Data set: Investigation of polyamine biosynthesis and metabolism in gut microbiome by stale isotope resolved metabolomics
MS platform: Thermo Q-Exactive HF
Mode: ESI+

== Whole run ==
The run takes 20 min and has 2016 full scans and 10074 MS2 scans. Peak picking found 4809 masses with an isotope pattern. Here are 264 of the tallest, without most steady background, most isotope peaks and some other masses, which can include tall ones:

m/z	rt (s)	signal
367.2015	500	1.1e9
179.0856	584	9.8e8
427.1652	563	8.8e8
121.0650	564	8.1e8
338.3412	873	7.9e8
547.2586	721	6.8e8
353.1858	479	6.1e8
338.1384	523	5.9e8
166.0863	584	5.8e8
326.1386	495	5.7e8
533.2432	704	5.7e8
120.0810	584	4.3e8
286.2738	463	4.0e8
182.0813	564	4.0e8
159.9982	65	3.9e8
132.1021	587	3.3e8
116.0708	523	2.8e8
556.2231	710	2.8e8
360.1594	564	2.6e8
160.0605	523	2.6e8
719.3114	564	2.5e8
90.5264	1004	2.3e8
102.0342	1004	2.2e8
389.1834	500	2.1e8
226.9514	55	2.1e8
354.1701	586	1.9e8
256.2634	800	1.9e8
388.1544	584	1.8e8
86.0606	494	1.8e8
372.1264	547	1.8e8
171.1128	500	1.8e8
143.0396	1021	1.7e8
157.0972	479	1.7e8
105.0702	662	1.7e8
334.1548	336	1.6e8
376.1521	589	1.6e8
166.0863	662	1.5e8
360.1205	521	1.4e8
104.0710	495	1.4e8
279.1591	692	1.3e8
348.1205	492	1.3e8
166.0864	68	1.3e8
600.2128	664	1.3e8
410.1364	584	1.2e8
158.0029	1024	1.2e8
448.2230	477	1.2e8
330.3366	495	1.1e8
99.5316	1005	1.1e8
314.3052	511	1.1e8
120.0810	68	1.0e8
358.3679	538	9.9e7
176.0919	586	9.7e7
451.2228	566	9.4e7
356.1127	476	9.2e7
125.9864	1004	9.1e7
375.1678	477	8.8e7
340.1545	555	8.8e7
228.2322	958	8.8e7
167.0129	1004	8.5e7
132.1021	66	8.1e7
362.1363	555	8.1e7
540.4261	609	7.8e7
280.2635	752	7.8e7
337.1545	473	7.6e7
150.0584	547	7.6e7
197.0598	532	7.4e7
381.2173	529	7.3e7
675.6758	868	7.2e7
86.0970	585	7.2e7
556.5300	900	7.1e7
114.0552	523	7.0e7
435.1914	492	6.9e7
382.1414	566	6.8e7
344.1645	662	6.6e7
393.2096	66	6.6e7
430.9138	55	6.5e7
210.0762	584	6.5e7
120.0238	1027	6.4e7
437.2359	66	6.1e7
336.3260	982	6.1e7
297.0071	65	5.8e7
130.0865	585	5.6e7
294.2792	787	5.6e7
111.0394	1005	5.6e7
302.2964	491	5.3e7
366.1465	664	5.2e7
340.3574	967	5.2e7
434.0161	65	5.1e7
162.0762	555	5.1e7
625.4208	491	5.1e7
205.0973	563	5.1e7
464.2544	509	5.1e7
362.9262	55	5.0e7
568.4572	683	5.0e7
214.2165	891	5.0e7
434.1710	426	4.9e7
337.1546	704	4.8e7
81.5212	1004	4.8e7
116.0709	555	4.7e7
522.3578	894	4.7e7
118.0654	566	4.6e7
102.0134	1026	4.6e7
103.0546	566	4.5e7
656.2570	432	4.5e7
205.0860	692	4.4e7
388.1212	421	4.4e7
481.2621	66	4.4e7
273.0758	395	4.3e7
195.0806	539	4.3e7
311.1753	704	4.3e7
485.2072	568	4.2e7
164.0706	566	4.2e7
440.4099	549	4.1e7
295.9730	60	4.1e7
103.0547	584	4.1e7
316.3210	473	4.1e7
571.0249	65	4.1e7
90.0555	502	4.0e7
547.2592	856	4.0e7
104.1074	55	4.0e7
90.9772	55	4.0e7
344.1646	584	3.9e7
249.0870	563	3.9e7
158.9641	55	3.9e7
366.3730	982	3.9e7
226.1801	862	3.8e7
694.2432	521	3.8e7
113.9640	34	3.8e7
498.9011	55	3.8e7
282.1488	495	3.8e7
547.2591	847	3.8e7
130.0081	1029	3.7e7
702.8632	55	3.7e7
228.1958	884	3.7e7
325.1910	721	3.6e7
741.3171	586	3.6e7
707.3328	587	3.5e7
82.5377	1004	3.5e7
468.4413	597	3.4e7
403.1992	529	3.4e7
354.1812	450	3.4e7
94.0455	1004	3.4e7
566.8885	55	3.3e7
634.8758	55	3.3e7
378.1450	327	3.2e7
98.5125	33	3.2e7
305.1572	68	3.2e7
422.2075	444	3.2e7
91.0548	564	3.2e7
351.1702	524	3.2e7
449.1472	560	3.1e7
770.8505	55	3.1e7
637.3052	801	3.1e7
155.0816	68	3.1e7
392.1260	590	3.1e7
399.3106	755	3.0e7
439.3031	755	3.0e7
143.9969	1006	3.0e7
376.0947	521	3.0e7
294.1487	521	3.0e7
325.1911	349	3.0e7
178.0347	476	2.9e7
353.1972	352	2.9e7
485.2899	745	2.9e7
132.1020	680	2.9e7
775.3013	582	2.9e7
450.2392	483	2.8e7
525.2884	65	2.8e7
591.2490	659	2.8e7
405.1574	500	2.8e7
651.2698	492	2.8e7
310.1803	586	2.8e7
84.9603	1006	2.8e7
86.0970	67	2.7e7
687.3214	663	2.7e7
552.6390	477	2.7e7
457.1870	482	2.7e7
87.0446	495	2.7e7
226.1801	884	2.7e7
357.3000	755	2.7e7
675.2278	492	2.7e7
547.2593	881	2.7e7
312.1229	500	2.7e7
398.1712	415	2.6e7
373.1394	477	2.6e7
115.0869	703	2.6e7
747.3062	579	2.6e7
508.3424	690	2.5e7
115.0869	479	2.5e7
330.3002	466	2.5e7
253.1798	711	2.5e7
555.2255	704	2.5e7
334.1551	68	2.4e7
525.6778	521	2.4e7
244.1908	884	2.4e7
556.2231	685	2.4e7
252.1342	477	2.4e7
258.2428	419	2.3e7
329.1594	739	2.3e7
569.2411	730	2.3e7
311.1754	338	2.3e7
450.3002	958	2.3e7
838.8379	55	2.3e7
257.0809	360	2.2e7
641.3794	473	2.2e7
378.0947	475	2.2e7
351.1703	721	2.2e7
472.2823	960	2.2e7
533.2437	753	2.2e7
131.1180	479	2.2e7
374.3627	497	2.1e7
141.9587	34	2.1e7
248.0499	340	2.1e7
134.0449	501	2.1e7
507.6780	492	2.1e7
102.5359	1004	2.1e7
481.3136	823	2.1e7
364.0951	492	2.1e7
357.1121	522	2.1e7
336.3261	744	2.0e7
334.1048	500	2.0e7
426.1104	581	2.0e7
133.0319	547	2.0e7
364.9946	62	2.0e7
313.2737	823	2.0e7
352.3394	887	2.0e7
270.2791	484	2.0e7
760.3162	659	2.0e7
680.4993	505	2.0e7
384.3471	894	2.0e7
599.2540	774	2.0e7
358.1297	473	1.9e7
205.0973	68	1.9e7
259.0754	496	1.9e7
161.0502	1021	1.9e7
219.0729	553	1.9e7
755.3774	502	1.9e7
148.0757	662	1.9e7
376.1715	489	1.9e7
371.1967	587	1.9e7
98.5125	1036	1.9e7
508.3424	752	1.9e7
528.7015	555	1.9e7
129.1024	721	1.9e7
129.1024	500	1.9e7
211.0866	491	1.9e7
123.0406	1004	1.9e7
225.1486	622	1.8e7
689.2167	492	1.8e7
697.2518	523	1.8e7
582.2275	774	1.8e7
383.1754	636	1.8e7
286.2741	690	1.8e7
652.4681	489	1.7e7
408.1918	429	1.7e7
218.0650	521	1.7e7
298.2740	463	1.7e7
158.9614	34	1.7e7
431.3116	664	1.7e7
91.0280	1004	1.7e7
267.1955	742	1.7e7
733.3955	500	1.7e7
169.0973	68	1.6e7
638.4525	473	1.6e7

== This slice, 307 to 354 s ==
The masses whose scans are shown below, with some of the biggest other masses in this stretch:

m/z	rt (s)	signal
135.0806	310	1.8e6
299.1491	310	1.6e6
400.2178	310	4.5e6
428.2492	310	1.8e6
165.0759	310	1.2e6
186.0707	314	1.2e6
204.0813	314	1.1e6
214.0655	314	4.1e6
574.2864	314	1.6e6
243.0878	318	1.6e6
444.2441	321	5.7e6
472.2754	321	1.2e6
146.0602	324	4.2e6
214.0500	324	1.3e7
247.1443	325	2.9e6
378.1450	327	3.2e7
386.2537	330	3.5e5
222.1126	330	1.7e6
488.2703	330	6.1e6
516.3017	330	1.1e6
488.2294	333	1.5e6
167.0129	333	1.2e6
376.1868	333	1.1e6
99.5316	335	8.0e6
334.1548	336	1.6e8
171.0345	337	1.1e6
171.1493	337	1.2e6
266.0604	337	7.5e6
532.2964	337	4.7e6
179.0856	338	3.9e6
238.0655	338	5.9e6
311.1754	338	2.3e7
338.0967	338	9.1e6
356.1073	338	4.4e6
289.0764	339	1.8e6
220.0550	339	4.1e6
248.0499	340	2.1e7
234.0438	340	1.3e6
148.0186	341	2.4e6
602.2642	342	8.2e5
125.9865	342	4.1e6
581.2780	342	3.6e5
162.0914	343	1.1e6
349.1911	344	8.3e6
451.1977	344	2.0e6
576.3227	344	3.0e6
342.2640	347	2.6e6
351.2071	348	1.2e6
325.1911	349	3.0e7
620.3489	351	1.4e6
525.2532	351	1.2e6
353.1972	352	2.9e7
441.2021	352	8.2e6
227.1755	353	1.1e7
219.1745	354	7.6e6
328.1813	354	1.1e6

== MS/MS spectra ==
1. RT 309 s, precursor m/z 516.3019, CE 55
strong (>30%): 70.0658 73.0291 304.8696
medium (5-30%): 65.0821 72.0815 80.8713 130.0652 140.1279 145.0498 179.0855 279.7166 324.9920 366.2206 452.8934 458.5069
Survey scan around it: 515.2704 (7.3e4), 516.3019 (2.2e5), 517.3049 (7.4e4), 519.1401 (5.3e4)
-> Small ions: 130.0652 C9H8N+, 73.0291 C3H5O2+, 72.0815 C4H10N+, 70.0658 C4H8N+.

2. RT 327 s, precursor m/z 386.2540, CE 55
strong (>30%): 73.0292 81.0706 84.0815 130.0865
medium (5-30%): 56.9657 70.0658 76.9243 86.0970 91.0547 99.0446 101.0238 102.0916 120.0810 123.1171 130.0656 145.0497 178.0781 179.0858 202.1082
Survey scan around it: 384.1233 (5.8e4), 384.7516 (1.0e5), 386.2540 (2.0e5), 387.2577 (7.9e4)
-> Level 4: C20H36NO6+.
Peaks: 202.1082 C9H16NO4+ | 179.0858 C14H11+ | 178.0781 C14H10+• | 145.0497 C6H9O4+ | 130.0865 C6H12NO2+ | 130.0656 C9H8N+ | 123.1171 C9H15+ | 120.0810 C8H10N+ | 102.0916 C5H12NO+ | 101.0238 C4H5O3+ | 99.0446 C5H7O2+ | 91.0547 C7H7+ | 86.0970 C5H12N+ | 84.0815 C5H10N+ | 81.0706 C6H9+ | 73.0292 C3H5O2+ | 70.0658 C4H8N+

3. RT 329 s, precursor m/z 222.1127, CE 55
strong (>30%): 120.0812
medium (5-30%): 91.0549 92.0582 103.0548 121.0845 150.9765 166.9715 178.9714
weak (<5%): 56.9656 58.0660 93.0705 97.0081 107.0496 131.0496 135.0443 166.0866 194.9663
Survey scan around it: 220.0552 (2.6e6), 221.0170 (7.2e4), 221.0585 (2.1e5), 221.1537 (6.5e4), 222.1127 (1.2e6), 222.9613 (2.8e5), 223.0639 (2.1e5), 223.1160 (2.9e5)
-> C12H16NO3+; most likely C12H15NO3 as [M+H]+. No structure assigned.
Peaks: 120.0812 C8H10N+ | 103.0548 C8H7+ | 91.0549 C7H7+

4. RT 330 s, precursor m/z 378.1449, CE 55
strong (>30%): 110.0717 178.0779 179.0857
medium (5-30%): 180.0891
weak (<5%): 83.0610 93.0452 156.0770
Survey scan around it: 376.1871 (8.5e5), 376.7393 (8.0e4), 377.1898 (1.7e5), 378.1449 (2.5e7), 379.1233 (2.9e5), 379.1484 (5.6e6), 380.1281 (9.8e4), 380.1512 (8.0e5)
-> C21H20N3O4+; most likely C21H19N3O4 as [M+H]+. No structure assigned.
Ranked candidates for C21H19N3O4 [M+H]+: O=C(NC(Cc1cnc[nH]1)C(=O)O)OCC1c2ccccc2-c2ccccc21 (0.55) | NC(Cc1cnc[nH]1)(C(=O)O)C(=O)OCC1c2ccccc2-c2ccccc21 (0.04) | O=C(NC(Cc1ccn[nH]1)C(=O)O)OCC1c2ccccc2-c2ccccc21 (0.04) | O=C(NC(Cn1cccn1)C(=O)O)OCC1c2ccccc2-c2ccccc21 (0.03) | something else (0.34)
Peaks: 179.0857 C14H11+ | 178.0779 C14H10+• | 156.0770 C6H10N3O2+ | 110.0717 C5H8N3+

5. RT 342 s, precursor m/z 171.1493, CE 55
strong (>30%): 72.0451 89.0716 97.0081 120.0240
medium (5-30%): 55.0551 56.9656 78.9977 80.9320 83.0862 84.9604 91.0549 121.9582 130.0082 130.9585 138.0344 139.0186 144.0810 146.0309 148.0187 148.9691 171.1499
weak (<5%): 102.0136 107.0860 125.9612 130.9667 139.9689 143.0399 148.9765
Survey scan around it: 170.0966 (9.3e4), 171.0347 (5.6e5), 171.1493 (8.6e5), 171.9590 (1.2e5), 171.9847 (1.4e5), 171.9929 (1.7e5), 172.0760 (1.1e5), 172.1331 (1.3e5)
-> C9H19N2O+; most likely C9H18N2O as [M+H]+. No structure assigned. Some main peaks are unassigned, so the spectrum may be mixed.

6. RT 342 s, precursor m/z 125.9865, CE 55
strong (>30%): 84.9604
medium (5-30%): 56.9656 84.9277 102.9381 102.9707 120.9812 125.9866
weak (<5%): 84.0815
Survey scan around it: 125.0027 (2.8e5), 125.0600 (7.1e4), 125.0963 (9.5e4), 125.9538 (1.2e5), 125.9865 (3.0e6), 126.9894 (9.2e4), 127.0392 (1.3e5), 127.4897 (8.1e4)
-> Reads as calcium adduct ion (CaC3H4NO2+).

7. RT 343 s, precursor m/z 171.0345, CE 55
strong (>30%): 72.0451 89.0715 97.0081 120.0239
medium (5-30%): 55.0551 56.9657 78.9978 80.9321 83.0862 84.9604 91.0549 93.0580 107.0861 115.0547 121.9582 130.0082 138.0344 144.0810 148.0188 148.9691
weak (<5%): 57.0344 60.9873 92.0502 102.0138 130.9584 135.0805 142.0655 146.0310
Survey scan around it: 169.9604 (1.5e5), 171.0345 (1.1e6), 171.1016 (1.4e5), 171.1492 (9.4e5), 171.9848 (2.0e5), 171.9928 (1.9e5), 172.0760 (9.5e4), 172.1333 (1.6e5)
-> Small ions: 91.0549 C7H7+. The spectrum may be mixed.

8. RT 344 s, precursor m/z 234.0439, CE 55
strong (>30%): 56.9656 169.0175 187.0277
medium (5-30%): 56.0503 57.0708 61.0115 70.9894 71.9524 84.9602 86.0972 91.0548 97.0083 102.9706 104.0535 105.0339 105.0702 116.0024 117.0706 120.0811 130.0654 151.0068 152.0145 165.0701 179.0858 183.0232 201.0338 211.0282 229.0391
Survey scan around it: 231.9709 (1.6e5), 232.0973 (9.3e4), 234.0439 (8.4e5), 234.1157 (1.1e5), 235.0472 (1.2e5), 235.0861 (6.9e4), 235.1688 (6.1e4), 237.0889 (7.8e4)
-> Reads as calcium adduct ion (CaC10H12NO3+).

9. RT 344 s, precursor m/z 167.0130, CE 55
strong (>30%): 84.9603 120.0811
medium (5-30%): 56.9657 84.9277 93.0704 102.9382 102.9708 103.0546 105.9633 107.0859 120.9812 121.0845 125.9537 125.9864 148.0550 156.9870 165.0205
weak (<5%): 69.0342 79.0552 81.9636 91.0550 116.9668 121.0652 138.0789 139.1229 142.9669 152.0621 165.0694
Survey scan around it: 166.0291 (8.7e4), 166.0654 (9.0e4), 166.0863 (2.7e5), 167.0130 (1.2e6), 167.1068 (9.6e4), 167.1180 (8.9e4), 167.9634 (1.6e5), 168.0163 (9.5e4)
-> No annotation.

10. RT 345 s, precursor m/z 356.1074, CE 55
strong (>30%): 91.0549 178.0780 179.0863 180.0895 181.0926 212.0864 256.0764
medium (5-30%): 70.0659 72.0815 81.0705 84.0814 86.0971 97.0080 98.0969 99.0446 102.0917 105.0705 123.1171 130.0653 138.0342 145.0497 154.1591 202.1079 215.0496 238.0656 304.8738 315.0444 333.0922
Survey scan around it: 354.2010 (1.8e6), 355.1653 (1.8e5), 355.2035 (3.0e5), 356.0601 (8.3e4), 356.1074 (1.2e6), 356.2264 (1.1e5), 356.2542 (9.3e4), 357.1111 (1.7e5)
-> Small ions: 130.0653 C9H8N+, 123.1171 C9H15+, 105.0705 C8H9+, 102.0917 C5H12NO+, 99.0446 C5H7O2+, 98.0969 C6H12N+, 91.0549 C7H7+, 86.0971 C5H12N+, 84.0814 C5H10N+, 81.0705 C6H9+, 72.0815 C4H10N+, 70.0659 C4H8N+.

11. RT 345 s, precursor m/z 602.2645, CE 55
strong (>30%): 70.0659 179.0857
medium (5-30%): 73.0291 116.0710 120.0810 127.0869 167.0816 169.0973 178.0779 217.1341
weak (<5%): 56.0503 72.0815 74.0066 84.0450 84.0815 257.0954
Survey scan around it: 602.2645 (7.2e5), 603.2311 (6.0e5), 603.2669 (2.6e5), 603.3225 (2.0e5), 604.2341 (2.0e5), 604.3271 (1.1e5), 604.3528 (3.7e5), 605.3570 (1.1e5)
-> Best ion formula, uncertain: C29H40N5O7S+. This spectrum alone may not be enough to confirm it.
Ranked candidates for C29H39N5O7S [M+H]+: CSCCC(NC(=O)C1CCC(=O)N1)C(=O)N1CCCC1C(=O)NC(Cc1ccccc1)C(=O)N1CCCC1C(=O)O (in silico) (0.13) | something else (0.87)
Peaks: 217.1341 C13H17N2O+ | 169.0973 C8H13N2O2+ | 167.0816 C8H11N2O2+ | 127.0869 C6H11N2O+ | 120.0810 C8H10N+ | 116.0710 C5H10NO2+ | 73.0291 C3H5O2+ | 72.0815 C4H10N+ | 70.0659 C4H8N+ | 56.0503 C3H6N+

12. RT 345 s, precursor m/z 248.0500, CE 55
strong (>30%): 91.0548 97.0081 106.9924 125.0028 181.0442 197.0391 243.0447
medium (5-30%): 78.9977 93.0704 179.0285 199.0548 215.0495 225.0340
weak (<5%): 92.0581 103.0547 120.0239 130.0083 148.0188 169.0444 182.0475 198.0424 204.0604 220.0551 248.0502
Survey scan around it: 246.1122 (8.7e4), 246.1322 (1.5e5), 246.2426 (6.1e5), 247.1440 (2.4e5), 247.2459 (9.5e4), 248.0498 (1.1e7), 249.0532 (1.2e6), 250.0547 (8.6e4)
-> Small ions: 93.0704 C7H9+, 91.0548 C7H7+.

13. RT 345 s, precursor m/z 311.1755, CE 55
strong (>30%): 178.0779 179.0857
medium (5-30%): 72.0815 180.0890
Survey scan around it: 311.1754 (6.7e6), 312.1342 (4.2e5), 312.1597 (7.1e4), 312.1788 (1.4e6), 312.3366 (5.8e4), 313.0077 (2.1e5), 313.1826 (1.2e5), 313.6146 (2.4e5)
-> [M+H]+ of C19H22N2O2; a weak lead is NCCCCNC(=O)OCC1c2ccccc2-c2ccccc21 or something close to it. Likely class: Fluorenes.
Ranked candidates for C19H22N2O2 [M+H]+: NCCCCNC(=O)OCC1c2ccccc2-c2ccccc21 (0.46) | something else (0.54)
Peaks: 179.0857 C14H11+ | 178.0779 C14H10+• | 72.0815 C4H10N+

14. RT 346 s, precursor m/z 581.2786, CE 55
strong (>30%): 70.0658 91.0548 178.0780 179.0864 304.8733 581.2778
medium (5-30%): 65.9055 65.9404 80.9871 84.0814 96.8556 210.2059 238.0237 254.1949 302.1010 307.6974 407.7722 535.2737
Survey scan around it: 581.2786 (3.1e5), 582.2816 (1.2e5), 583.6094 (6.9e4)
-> Small ions: 91.0548 C7H7+, 84.0814 C5H10N+, 70.0658 C4H8N+.

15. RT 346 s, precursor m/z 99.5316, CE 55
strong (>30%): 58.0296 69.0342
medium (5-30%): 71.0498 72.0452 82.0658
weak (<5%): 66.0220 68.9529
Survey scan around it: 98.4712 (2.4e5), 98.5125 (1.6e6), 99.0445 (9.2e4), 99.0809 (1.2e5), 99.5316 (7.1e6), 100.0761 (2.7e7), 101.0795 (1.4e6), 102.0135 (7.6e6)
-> Unknown. The spectrum may be mixed.

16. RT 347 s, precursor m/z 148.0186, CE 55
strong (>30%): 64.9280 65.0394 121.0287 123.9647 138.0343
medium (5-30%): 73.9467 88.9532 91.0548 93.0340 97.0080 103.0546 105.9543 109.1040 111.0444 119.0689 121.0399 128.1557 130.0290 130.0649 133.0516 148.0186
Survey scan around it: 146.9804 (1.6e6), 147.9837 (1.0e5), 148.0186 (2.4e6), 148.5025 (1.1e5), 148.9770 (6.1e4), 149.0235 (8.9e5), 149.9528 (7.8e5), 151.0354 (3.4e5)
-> Small ions: 65.0394 C5H5+.

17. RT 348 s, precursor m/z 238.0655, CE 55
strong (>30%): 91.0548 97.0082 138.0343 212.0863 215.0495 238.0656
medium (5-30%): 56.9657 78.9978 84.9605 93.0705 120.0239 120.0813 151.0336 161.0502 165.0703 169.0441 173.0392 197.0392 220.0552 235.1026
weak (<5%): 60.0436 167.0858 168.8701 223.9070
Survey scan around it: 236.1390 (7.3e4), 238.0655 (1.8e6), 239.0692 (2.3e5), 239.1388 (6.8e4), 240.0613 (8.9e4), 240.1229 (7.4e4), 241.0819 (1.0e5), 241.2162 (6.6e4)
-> Small ions: 120.0813 C8H10N+, 93.0705 C7H9+, 91.0548 C7H7+.

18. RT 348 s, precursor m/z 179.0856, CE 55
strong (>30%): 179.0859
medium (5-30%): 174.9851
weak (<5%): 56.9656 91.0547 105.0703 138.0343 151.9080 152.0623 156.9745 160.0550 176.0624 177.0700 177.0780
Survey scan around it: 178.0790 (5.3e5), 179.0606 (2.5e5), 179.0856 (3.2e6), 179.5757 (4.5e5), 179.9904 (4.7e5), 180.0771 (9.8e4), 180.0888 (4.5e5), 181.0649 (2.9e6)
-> Ion formula C14H11+; adduct and structure open. This scan alone may not settle the call.

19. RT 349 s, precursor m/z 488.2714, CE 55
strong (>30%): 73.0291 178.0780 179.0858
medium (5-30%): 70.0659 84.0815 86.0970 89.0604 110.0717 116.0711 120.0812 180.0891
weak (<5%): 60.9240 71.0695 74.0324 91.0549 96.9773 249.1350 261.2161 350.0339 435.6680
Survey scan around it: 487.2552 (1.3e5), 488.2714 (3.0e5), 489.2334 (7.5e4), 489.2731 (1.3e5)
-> Small ions: 120.0812 C8H10N+, 116.0711 C5H10NO2+, 110.0717 C5H8N3+, 89.0604 C4H9O2+, 86.0970 C5H12N+, 84.0815 C5H10N+, 73.0291 C3H5O2+, 70.0659 C4H8N+.

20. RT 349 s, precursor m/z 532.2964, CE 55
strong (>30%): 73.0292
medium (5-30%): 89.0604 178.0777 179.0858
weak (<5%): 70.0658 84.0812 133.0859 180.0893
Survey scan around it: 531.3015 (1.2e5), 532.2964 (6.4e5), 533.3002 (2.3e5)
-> Best ion formula, uncertain: C22H46NO13+. This spectrum alone may not be enough to confirm it.
Ranked candidates for C22H42O13 [M+NH4]+: O=C(O)CCC(=O)OCCOCCOCCOCCOCCOCCOCCOCCOCCO (in silico) (0.07) | O=C(O)CCOCCOCCOCCOCCOCCOCCOCCOCCOCCC(=O)O (0.05) | something else (0.88)
Peaks: 179.0858 C14H11+ | 89.0604 C4H9O2+ | 73.0292 C3H5O2+

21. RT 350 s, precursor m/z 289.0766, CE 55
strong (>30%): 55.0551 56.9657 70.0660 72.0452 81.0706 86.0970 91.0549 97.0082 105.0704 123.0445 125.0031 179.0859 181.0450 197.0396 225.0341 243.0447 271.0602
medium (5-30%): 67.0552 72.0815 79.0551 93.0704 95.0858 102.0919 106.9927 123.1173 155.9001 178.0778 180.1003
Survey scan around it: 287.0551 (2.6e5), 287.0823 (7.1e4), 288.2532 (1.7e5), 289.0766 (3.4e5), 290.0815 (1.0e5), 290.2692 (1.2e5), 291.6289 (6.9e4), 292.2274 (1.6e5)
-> Small ions: 91.0549 C7H7+, 86.0970 C5H12N+, 81.0706 C6H9+, 79.0551 C6H7+, 72.0815 C4H10N+, 72.0452 C3H6NO+, 70.0660 C4H8N+.

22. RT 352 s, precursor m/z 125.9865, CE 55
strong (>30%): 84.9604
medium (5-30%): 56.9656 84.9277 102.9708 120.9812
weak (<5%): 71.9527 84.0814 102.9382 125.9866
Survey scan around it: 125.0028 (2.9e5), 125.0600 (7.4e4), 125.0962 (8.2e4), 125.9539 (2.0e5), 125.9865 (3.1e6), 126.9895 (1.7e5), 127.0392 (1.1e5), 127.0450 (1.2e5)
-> Reads as calcium adduct ion (CaC3H4NO2+).

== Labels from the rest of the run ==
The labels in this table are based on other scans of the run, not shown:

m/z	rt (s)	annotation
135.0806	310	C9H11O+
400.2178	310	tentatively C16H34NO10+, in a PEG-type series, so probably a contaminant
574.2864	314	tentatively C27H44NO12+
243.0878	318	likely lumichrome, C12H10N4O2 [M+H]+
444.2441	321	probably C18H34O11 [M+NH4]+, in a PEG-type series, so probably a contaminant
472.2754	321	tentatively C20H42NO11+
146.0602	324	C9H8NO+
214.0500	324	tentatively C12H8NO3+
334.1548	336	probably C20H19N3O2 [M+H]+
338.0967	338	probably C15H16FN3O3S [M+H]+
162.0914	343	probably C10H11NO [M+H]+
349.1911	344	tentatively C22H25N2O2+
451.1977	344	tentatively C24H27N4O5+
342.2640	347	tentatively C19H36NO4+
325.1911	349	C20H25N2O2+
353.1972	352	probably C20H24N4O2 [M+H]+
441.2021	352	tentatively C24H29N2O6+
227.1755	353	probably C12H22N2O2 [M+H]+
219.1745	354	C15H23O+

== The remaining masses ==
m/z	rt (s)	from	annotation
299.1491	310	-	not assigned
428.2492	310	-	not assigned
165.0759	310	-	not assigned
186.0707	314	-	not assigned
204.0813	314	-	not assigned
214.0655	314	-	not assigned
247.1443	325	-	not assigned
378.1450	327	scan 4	probably C21H19N3O4 [M+H]+
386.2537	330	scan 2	C20H36NO6+
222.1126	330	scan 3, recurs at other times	probably C12H15NO3 [M+H]+ (perhaps background, or a peak's tail)
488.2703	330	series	probably an ethoxylated polymer, in a series with steps of C2H4O
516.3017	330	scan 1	not assigned
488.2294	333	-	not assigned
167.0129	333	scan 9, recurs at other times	not assigned (perhaps background, or a peak's tail)
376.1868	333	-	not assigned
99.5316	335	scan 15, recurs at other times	not assigned (perhaps background, or a peak's tail)
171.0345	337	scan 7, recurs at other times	not assigned (perhaps background, or a peak's tail)
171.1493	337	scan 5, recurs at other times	probably C9H18N2O [M+H]+ (the spectrum may be mixed) (perhaps background, or a peak's tail)
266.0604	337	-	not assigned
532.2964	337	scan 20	tentatively C22H46NO13+, in a PEG-type series, so probably a contaminant
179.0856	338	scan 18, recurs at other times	probably C14H11+ (perhaps background, or a peak's tail)
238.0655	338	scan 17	not assigned
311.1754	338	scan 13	tentatively NCCCCNC(=O)OCC1c2ccccc2-c2ccccc21 or an isomer, C19H22N2O2 [M+H]+
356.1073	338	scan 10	not assigned
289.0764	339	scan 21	not assigned
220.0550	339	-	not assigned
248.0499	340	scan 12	not assigned
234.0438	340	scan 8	probably a calcium adduct ion
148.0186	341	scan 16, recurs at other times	not assigned (perhaps background, or a peak's tail)
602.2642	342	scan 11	tentatively C29H40N5O7S+
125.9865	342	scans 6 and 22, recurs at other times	probably a calcium adduct ion (perhaps background, or a peak's tail)
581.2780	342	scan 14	not assigned
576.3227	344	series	probably an ethoxylated polymer, in a series with steps of C2H4O
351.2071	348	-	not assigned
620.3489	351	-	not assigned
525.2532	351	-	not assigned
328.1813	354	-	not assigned